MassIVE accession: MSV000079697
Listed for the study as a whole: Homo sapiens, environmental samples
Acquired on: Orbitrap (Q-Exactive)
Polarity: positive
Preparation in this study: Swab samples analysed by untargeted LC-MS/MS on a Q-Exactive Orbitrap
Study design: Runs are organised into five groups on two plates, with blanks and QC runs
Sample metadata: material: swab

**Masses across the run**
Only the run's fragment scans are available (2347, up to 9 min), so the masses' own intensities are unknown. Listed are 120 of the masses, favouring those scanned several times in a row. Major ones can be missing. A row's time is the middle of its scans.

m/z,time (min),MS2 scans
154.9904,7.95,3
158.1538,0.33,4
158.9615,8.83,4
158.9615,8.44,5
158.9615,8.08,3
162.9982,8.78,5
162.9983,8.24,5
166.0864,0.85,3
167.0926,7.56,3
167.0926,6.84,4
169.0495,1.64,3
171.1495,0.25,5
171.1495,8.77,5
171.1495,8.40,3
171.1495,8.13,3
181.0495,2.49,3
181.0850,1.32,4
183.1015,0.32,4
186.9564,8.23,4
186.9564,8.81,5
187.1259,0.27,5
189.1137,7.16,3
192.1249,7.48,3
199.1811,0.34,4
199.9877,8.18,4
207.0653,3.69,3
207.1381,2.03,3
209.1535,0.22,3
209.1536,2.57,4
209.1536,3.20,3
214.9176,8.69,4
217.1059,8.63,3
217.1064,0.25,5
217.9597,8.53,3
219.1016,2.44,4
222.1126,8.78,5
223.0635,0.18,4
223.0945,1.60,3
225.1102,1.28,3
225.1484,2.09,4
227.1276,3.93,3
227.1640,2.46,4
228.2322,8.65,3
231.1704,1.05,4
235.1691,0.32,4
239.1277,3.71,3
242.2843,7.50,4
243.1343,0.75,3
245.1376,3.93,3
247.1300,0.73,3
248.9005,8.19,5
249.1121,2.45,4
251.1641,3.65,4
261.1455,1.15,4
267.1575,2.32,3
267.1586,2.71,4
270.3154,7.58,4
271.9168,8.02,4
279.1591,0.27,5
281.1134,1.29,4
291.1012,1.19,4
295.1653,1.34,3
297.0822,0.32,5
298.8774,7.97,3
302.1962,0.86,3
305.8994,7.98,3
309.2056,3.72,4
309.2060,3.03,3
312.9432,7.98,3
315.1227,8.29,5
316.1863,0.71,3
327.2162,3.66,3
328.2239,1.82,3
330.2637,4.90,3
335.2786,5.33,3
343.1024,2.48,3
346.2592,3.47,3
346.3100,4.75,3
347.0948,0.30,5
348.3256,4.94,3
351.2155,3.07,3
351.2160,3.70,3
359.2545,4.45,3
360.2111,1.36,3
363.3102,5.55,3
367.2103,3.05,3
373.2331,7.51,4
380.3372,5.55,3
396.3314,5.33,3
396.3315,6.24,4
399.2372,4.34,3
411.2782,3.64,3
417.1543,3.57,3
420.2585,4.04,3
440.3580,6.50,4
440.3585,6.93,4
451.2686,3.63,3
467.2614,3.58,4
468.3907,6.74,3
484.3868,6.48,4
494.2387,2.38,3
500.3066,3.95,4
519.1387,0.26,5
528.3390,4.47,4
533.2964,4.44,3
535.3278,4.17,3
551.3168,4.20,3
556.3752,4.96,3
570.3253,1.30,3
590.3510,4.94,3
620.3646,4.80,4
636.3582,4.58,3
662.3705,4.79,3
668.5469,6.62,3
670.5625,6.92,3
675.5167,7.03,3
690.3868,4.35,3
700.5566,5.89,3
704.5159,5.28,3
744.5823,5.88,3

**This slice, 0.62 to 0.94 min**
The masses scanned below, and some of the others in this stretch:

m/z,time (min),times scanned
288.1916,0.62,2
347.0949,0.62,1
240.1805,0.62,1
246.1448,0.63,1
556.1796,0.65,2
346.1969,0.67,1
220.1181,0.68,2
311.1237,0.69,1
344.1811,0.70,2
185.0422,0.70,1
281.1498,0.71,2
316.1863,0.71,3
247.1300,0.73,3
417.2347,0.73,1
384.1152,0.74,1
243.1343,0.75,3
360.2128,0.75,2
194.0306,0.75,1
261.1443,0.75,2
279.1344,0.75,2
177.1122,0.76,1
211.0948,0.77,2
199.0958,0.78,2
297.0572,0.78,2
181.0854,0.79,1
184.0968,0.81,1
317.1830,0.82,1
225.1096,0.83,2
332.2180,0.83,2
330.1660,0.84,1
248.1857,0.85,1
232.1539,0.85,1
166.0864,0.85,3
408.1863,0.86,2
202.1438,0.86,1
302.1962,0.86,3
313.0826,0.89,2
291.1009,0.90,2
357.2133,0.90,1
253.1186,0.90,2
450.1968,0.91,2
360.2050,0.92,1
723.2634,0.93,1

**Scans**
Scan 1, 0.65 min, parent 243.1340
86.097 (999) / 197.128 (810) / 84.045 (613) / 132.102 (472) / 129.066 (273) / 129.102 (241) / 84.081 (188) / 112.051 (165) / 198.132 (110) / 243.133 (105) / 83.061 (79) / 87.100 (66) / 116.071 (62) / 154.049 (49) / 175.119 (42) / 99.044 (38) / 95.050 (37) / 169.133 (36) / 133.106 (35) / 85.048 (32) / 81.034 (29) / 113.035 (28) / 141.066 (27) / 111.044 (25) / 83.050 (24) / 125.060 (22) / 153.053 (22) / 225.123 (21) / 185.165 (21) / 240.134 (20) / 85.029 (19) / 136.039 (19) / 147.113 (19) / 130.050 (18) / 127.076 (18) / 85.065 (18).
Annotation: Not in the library, but it fragments like Pyroglutamylvaline (CC(C)C(NC(=O)C1CCC(=O)N1)C(=O)O) offset by +14.0157 = +CH2. (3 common, 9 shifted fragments) Formula C11H18N2O4, [M+H]+. The formula is firmer than the structure.
Assigned peaks:
243.133 precursor
225.123 C11H17N2O3+ (loss of H2O)
197.128 C10H17N2O2+ (loss of CH2O2)
169.133 C9H17N2O+ (loss of C2H2O3)
132.102 C6H14NO2+
129.066 C5H9N2O2+
116.071 C5H10NO2+
86.097 C5H12N+
84.081 C5H10N+
84.045 C4H6NO+

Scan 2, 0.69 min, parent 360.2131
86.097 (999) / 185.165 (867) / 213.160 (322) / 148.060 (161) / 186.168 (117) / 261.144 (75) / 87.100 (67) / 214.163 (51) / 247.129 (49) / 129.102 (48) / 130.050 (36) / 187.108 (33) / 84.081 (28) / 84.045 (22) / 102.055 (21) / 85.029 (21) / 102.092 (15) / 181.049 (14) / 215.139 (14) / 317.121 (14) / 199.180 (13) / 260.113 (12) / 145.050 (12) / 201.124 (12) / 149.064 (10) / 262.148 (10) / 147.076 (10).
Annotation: Ion C16H30N3O6+, likely [M+H]+ of C16H29N3O6; structure open. Likely class: Polypeptides.
Possible structures for C16H29N3O6 [M+H]+ (probability):
Leu-Val-Glu, CC(C)CC(N)C(=O)NC(C(=O)NC(CCC(=O)O)C(=O)O)C(C)C: 18%
Ile-Val-Glu, CCC(C)C(N)C(=O)NC(C(=O)NC(CCC(=O)O)C(=O)O)C(C)C: 9%
Val-Leu-Glu, CC(C)CC(NC(=O)C(N)C(C)C)C(=O)NC(CCC(=O)O)C(=O)O: 4%
not listed: 69%
Assigned peaks:
261.144 C11H21N2O5+ (loss of C5H9NO)
247.129 C10H19N2O5+
213.160 C11H21N2O2+
185.165 C10H21N2O+
148.060 C5H10NO4+
129.102 C6H13N2O+
86.097 C5H12N+

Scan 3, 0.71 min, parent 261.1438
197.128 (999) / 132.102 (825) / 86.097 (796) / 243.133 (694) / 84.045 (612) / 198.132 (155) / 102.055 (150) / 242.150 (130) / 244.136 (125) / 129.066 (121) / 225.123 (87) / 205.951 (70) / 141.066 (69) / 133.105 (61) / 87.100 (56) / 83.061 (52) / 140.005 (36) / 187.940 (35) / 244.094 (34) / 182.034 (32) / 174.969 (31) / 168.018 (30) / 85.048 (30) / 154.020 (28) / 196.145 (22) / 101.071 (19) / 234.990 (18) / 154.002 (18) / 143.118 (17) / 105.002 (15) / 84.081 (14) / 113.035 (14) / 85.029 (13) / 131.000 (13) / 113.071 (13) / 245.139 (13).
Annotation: Ion C11H21N2O5+, likely [M+H]+ of C11H20N2O5; structure open. Likely class: Carboxylic acids and derivatives.
Possible structures for C11H20N2O5 [M+H]+ (probability):
glutamylisoleucine, CCC(C)C(NC(=O)C(N)CCC(=O)O)C(=O)O: 43%
Glu-Leu, CC(C)CC(NC(=O)C(N)CCC(=O)O)C(=O)O: 3%
gamma-Glu-Ile, CCC(C)C(NC(=O)CCC(N)C(=O)O)C(=O)O: 3%
not listed: 51%
Assigned peaks:
243.133 C11H19N2O4+ (loss of H2O)
225.123 C11H17N2O3+ (loss of 2 H2O)
197.128 C10H17N2O2+ (loss of CH2O2 + H2O)
141.066 C6H9N2O2+
132.102 C6H14NO2+
129.066 C5H9N2O2+
102.055 C4H8NO2+
86.097 C5H12N+
84.045 C4H6NO+
83.061 C4H7N2+

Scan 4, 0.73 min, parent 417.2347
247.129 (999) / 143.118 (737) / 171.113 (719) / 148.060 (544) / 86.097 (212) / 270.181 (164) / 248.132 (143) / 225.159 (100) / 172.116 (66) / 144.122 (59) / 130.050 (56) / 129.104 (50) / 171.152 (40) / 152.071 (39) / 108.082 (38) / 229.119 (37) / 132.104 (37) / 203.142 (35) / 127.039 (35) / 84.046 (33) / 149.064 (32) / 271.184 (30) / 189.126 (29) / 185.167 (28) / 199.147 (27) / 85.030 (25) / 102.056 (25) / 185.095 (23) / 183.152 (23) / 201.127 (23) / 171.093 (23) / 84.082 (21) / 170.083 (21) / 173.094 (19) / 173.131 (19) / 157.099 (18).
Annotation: Ion C18H33N4O7+, likely [M+H]+ of C18H32N4O7; structure open. Likely class: Polypeptides.
Assigned peaks:
270.181 C13H24N3O3+
247.129 C10H19N2O5+
225.159 C12H21N2O2+
171.113 C8H15N2O2+
148.060 C5H10NO4+
143.118 C7H15N2O+
130.050 C5H8NO3+
86.097 C5H12N+

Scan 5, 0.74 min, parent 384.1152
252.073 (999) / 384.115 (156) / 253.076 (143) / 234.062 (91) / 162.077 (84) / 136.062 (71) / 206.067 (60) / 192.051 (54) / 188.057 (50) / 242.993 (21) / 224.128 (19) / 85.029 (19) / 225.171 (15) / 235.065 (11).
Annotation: Putatively S-N6-succinyladenosine (C14H17N5O8, [M+H]+): O=C(O)CC(Nc1ncnc2c1ncn2C1OC(CO)C(O)C1O)C(=O)O. Compound class: Nucleosides, nucleotides, and analogues / Purine nucleosides.
Assigned peaks:
384.115 precursor
252.073 C9H10N5O4+ (*n1cnc2c(NC(CC(=O)O)C(=O)O)ncnc21)
206.067 C8H8N5O2+
188.057 C8H6N5O+
162.077 C7H8N5+
136.062 C5H6N5+ protonated adenine
85.029 C4H5O2+

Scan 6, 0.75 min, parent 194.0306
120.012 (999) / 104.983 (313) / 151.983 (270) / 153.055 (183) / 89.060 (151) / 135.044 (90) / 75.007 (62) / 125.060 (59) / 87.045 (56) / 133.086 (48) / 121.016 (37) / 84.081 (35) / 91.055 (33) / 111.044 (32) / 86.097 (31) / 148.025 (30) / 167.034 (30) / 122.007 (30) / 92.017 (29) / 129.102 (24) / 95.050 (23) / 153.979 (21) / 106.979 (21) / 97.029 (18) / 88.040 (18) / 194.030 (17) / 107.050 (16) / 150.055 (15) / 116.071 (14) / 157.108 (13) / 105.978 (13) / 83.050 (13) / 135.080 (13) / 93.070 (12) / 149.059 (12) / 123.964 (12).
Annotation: Ion C6H12NO2S2+, likely [M+H]+ of C6H11NO2S2; structure open. Likely class: Carboxylic acids and derivatives.
Possible structures for C6H11NO2S2 [M+H]+ (probability):
s-allylmercaptocysteine, C=CCSSCC(N)C(=O)O: 37%
not listed: 63%
Assigned peaks:
194.030 precursor
151.983 C3H6NO2S2+ (loss of C3H6)
120.012 C3H6NO2S+ (loss of C3H6S)
104.983 C3H5S2+ (loss of C3H7NO2)
89.060 C4H9O2+
87.045 C4H7O2+

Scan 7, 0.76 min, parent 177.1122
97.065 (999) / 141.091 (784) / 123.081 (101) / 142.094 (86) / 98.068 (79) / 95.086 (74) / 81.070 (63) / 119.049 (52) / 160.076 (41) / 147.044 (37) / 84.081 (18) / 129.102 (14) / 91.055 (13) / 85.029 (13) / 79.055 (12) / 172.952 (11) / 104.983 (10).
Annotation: Ion C8H17O4+, likely [M+H]+ of C8H16O4; structure open.
Possible structures for C8H16O4 [M+H]+ (probability):
CC(O)C1(O)CCC(O)OC1C (in silico): 18%
2,3-Dihydropyrenophorolic acid, CC(O)CCC(O)CCC(=O)O: 4%
not listed: 78%
Assigned peaks:
141.091 C8H13O2+ (loss of 2 H2O)
123.081 C8H11O+ (loss of 3 H2O)
97.065 C6H9O+
95.086 C7H11+
81.070 C6H9+

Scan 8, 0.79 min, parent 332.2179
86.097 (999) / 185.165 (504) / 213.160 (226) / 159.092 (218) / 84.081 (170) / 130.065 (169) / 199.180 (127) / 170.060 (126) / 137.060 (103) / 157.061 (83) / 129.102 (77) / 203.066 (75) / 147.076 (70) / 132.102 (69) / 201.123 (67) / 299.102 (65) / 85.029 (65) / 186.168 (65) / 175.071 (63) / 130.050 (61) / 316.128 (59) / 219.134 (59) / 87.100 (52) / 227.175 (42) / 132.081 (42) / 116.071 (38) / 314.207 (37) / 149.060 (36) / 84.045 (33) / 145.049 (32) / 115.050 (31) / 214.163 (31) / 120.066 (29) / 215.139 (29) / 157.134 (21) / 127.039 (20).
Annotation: Ion C15H30N3O5+, likely [M+H]+ of C15H29N3O5; structure open.
Assigned peaks:
227.175 C12H23N2O2+
219.134 C9H19N2O4+
213.160 C11H21N2O2+
203.066 C7H11N2O5+
201.123 C9H17N2O3+
199.180 C11H23N2O+
185.165 C10H21N2O+
175.071 C6H11N2O4+
170.060 C11H8NO+
159.092 C10H11N2+
157.061 C6H9N2O3+
147.076 C5H11N2O3+
137.060 C8H9O2+
132.102 C6H14NO2+
132.081 C9H10N+
130.065 C9H8N+
130.050 C5H8NO3+
129.102 C6H13N2O+
86.097 C5H12N+
85.029 C4H5O2+
84.081 C5H10N+

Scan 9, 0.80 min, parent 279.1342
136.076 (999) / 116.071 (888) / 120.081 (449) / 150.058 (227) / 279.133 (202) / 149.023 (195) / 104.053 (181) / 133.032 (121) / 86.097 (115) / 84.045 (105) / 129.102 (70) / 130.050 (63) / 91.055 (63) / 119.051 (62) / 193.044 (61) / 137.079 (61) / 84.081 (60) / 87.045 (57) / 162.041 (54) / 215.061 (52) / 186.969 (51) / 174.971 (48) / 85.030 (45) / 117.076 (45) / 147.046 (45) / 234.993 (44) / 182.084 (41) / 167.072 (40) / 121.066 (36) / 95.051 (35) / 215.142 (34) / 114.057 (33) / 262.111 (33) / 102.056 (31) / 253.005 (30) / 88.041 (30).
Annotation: C14H18N2O4, [M+H]+: tyrosyl-proline or an isomer (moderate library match). NC(Cc1ccc(O)cc1)C(=O)N1CCCC1C(=O)O. Compound class: Organic acids and derivatives / Carboxylic acids and derivatives.
Assigned peaks:
279.133 precursor
149.023 C8H5O3+
136.076 C8H10NO+
120.081 C8H10N+
116.071 C5H10NO2+
91.055 C7H7+
86.097 C5H12N+
84.081 C5H10N+
84.045 C4H6NO+

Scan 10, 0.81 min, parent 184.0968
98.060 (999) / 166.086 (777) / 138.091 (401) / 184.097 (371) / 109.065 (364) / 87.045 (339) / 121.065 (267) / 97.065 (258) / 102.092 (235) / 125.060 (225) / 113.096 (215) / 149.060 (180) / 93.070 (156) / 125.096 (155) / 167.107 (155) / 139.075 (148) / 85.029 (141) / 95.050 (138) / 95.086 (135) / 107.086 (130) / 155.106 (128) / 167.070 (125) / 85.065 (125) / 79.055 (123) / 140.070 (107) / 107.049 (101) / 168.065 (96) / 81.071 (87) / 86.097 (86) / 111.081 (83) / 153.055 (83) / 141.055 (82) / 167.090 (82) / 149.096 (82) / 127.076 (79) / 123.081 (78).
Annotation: The ion is C9H14NO3+.
Assigned peaks:
184.097 precursor
168.065 C8H10NO3+ (loss of CH4)
167.070 C9H11O3+ (loss of NH3)
166.086 C9H12NO2+ (loss of H2O)
153.055 C8H9O3+ (loss of CH5N)
149.060 C9H9O2+ (loss of H2O + NH3)
141.055 C7H9O3+ (loss of C2H5N)
140.070 C7H10NO2+ (loss of C2H4O)
139.075 C8H11O2+ (loss of CH3NO)
138.091 C8H12NO+ (loss of CH2O2)
127.076 C7H11O2+ (loss of C2H3NO)
125.096 C8H13O+ (loss of CHNO2)
125.060 C7H9O2+ (loss of C2H5NO)
123.081 C8H11O+ (loss of CH3NO2)
121.065 C8H9O+ (loss of CH5NO2)
113.096 C7H13O+ (loss of C2HNO2)
111.081 C7H11O+ (loss of C2H3NO2)
109.065 C7H9O+ (loss of C2H5NO2)
107.086 C8H11+ (loss of CH3NO3)
107.049 C7H7O+ (loss of C2H7NO2)
102.092 C5H12NO+ (loss of C4H2O2)
98.060 C5H8NO+ (loss of C4H6O2)
97.065 C6H9O+ (loss of C3H5NO2)
95.086 C7H11+ (loss of C2H3NO3)
95.050 C6H7O+ (loss of C3H7NO2)
93.070 C7H9+ (loss of C2H5NO3)
87.045 C4H7O2+ (loss of C5H7NO)
86.097 C5H12N+ (loss of C4H2O3)
85.065 C5H9O+ (loss of C4H5NO2)
85.029 C4H5O2+ (loss of C5H9NO)
81.071 C6H9+
79.055 C6H7+

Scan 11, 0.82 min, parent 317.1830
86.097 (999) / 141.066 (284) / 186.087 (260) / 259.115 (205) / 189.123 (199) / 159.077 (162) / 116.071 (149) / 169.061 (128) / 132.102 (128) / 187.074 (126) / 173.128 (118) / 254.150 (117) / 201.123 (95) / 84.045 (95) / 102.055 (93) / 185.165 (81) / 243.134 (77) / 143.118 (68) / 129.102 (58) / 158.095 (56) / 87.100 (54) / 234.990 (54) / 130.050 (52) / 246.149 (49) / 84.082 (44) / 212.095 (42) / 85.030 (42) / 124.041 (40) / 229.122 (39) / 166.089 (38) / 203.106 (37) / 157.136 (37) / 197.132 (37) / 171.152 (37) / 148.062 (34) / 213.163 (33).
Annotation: Ion C13H25N4O5+, likely [M+H]+ of C13H24N4O5; structure open.
Assigned peaks:
254.150 C12H20N3O3+ (loss of CH5NO2)
243.134 C11H19N2O4+ (loss of C2H6N2O)
201.123 C9H17N2O3+
189.123 C8H17N2O3+
187.074 C10H9N3O+•
186.087 C7H12N3O3+
185.165 C10H21N2O+
173.128 C8H17N2O2+
169.061 C7H9N2O3+
159.077 C6H11N2O3+
143.118 C7H15N2O+
141.066 C6H9N2O2+
132.102 C6H14NO2+
130.050 C5H8NO3+
129.102 C6H13N2O+
116.071 C5H10NO2+
102.055 C4H8NO2+
86.097 C5H12N+
84.045 C4H6NO+

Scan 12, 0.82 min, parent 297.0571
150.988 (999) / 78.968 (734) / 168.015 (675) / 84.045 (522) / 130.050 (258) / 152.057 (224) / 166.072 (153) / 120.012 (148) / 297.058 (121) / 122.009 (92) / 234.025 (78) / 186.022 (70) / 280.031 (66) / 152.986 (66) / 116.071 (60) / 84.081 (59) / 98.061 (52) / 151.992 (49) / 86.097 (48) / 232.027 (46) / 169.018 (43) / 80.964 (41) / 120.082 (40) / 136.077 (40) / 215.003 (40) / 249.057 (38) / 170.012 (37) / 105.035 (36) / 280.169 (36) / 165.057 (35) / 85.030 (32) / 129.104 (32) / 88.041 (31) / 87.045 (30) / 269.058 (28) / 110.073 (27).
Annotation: Ion C9H17N2O5S2+, likely [M+H]+ of C9H16N2O5S2; structure open. Likely class: Carboxylic acids and derivatives.
Possible structures for C9H16N2O5S2 [M+H]+ (probability):
CSSCC(NC(=O)CCC(N)C(=O)O)C(=O)O (in silico): 22%
not listed: 78%
Assigned peaks:
297.058 precursor
280.031 C9H14NO5S2+ (loss of NH3)
234.025 C8H12NO3S2+ (loss of CH5NO2)
232.027 C8H10NO5S+
186.022 C7H8NO3S+
168.015 C4H10NO2S2+
166.072 C6H16NS2+
152.986 C3H5O5S+
152.057 C5H14NS2+
150.988 C4H7O2S2+
130.050 C5H8NO3+
120.012 C3H6NO2S+
116.071 C5H10NO2+
98.061 C5H8NO+
86.097 C5H12N+
84.081 C5H10N+
84.045 C4H6NO+
80.964 HO3S+
78.968 CH3S2+

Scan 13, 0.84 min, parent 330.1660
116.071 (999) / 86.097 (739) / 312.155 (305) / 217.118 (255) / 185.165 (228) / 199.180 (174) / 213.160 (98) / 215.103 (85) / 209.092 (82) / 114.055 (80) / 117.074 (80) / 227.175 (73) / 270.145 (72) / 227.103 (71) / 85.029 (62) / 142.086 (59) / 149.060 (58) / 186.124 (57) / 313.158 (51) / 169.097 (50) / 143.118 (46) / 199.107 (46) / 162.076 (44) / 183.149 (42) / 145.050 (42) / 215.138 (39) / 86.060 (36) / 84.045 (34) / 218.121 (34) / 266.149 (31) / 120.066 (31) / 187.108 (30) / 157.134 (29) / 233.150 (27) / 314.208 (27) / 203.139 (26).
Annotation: Ion C14H24N3O6+, likely [M+H]+ of C14H23N3O6; structure open.
Possible structures for C14H23N3O6 [M+H]+ (probability):
CC(=O)NC(C)C(=O)NC(C(=O)N1CCCC1C(=O)O)C(C)O (in silico): 13%
not listed: 87%
Assigned peaks:
312.155 C14H22N3O5+ (loss of H2O)
270.145 C12H20N3O4+ (loss of C2H4O2)
227.175 C12H23N2O2+
227.103 C10H15N2O4+
217.118 C9H17N2O4+
215.103 C9H15N2O4+
213.160 C11H21N2O2+
209.092 C10H13N2O3+
199.180 C11H23N2O+
199.107 C9H15N2O3+
186.124 C8H16N3O2+
185.165 C10H21N2O+
183.149 C10H19N2O+
169.097 C8H13N2O2+
162.076 C6H12NO4+
149.060 C9H9O2+
145.050 C6H9O4+
143.118 C7H15N2O+
142.086 C7H12NO2+
116.071 C5H10NO2+
114.055 C5H8NO2+
86.097 C5H12N+
85.029 C4H5O2+

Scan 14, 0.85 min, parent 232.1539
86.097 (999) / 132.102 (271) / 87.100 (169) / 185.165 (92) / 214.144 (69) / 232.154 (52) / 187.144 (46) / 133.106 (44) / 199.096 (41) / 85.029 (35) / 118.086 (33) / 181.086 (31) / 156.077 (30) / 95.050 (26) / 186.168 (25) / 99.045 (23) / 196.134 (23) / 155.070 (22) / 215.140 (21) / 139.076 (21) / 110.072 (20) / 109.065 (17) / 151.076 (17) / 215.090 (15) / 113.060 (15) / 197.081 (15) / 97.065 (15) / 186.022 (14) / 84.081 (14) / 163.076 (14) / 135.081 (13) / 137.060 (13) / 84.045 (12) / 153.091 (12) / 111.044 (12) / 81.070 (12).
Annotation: The ion is C11H22NO4+. Likely class: Carboxylic acids and derivatives.
Assigned peaks:
232.154 precursor
214.144 C11H20NO3+ (loss of H2O)
132.102 C6H14NO2+
86.097 C5H12N+

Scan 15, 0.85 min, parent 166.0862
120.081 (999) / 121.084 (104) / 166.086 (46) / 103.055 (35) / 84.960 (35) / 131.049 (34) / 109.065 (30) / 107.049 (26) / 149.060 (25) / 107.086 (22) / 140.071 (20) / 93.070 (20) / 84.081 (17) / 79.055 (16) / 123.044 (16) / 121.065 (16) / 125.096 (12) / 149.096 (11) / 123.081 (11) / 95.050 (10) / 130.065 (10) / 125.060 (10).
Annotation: The ion is C9H12NO2+. Likely class: Carboxylic acids and derivatives.
Assigned peaks:
166.086 precursor
120.081 C8H10N+ (loss of CH2O2)

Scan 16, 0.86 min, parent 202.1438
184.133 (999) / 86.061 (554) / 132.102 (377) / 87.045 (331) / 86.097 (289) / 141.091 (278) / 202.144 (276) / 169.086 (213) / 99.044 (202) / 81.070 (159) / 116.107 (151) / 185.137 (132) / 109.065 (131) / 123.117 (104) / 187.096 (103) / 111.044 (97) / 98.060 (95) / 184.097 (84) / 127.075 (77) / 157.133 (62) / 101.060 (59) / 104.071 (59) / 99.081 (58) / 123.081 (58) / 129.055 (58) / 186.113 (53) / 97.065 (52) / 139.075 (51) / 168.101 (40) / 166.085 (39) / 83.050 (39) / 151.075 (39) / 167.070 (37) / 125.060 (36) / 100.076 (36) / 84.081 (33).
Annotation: Ion C10H20NO3+, likely [M+H]+ of C10H19NO3; structure open.
Assigned peaks:
202.144 precursor
186.113 C9H16NO3+ (loss of CH4)
184.133 C10H18NO2+ (loss of H2O)
168.101 C9H14NO2+
141.091 C8H13O2+ (loss of C2H7NO)
139.075 C8H11O2+
132.102 C6H14NO2+ (loss of C4H6O)
129.055 C6H9O3+ (loss of C4H11N)
127.075 C7H11O2+ (loss of C3H9NO)
123.117 C9H15+ (loss of CH5NO3)
123.081 C8H11O+
116.107 C6H14NO+ (loss of C4H6O2)
111.044 C6H7O2+
109.065 C7H9O+
104.071 C4H10NO2+ (loss of C6H10O)
101.060 C5H9O2+
99.081 C6H11O+
99.044 C5H7O2+
98.060 C5H8NO+
97.065 C6H9O+
87.045 C4H7O2+
86.097 C5H12N+
86.061 C4H8NO+
81.070 C6H9+

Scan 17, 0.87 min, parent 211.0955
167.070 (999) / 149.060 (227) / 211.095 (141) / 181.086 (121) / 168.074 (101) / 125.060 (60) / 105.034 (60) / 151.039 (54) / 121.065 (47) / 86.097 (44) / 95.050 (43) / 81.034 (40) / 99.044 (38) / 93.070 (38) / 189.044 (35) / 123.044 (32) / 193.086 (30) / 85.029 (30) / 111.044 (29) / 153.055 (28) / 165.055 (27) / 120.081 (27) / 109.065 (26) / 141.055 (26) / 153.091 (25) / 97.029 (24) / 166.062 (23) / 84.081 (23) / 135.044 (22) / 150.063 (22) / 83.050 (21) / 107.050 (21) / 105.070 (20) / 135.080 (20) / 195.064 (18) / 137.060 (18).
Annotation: Best ion formula, uncertain: C11H15O4+. A better scan would help confirm this.
Assigned peaks:
211.095 precursor
181.086 C10H13O3+ (loss of CH2O)
167.070 C9H11O3+ (loss of C2H4O)
151.039 C8H7O3+ (loss of C3H8O)
149.060 C9H9O2+ (loss of C2H6O2)
125.060 C7H9O2+ (loss of C4H6O2)
121.065 C8H9O+ (loss of C3H6O3)
105.034 C7H5O+
95.050 C6H7O+
81.034 C5H5O+

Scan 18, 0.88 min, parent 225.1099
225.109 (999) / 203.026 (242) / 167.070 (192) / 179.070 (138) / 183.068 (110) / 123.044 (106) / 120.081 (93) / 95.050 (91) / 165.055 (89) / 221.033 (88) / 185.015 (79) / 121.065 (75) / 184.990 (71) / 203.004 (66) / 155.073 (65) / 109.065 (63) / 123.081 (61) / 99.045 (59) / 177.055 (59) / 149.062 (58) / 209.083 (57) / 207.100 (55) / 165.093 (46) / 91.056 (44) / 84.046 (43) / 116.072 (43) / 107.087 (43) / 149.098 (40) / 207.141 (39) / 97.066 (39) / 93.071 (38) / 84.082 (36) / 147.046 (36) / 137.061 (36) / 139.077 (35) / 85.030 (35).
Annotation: Losses from the precursor: H2O to 207.100. Low-mass fragments fit 120.081 C8H10N+, 99.045 C5H7O2+. Possible markers: 120.081 (phenylalanine immonium).

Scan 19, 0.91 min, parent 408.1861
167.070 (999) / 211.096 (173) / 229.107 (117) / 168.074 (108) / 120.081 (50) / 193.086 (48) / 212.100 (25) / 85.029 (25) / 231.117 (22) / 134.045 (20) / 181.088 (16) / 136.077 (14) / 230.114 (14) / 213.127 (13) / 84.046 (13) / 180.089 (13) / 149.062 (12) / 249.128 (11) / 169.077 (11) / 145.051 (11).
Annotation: Tentatively COc1cc(CC(O)CO)cc(OC)c1OC1OC(CO)C(O)C(O)C1O or a related isomer (C17H26O10, [M+NH4]+).
Assigned peaks:
229.107 C11H17O5+
211.096 C11H15O4+
193.086 C11H13O3+
167.070 C9H11O3+

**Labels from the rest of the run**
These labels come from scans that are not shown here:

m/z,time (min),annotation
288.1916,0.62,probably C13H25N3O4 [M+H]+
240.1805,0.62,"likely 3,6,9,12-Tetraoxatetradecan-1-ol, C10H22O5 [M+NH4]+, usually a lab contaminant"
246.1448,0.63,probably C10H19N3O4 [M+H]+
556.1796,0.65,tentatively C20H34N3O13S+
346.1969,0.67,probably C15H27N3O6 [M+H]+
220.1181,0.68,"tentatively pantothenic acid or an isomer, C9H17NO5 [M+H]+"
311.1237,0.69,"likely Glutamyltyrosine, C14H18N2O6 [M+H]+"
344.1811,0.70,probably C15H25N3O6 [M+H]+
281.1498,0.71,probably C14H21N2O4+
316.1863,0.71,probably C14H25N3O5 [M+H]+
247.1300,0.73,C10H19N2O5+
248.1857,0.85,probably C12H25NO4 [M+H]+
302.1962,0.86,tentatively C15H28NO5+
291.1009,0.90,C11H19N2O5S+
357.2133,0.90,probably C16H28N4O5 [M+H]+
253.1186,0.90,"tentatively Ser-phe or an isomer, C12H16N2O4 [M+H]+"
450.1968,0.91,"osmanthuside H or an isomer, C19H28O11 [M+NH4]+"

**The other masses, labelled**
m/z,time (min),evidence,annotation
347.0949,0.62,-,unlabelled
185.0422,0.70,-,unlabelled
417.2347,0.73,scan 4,probably C18H32N4O7 [M+H]+
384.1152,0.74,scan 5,"putatively S-N6-succinyladenosine, C14H17N5O8 [M+H]+"
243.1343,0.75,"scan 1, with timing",probably [M+H-H2O]+ of the molecule that gives 261.1443 (C11H20N2O5)
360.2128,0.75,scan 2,probably C16H29N3O6 [M+H]+
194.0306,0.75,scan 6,probably C6H11NO2S2 [M+H]+
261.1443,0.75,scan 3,probably C11H20N2O5 [M+H]+
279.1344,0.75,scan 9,"tentatively tyrosyl-proline or an isomer, C14H18N2O4 [M+H]+"
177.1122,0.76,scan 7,probably C8H16O4 [M+H]+
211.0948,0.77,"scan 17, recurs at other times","tentatively C11H15O4+ (perhaps background, or a peak's tail)"
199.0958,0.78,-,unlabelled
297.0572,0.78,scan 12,probably C9H16N2O5S2 [M+H]+
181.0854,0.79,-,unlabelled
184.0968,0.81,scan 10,C9H14NO3+
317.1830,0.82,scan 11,probably C13H24N4O5 [M+H]+
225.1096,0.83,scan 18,unlabelled
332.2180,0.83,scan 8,probably C15H29N3O5 [M+H]+
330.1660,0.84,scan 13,probably C14H23N3O6 [M+H]+
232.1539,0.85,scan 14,C11H22NO4+
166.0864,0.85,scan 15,C9H12NO2+
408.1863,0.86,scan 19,"tentatively COc1cc(CC(O)CO)cc(OC)c1OC1OC(CO)C(O)C(O)C1O or an isomer, C17H26O10 [M+NH4]+"
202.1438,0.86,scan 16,probably C10H19NO3 [M+H]+
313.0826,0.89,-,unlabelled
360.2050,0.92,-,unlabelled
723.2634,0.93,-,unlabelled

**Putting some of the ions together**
- At 0.75 min, 2 masses probably come from one molecule, C11H20N2O5: 261.1443 [M+H]+ and 243.1343 [M+H-H2O]+.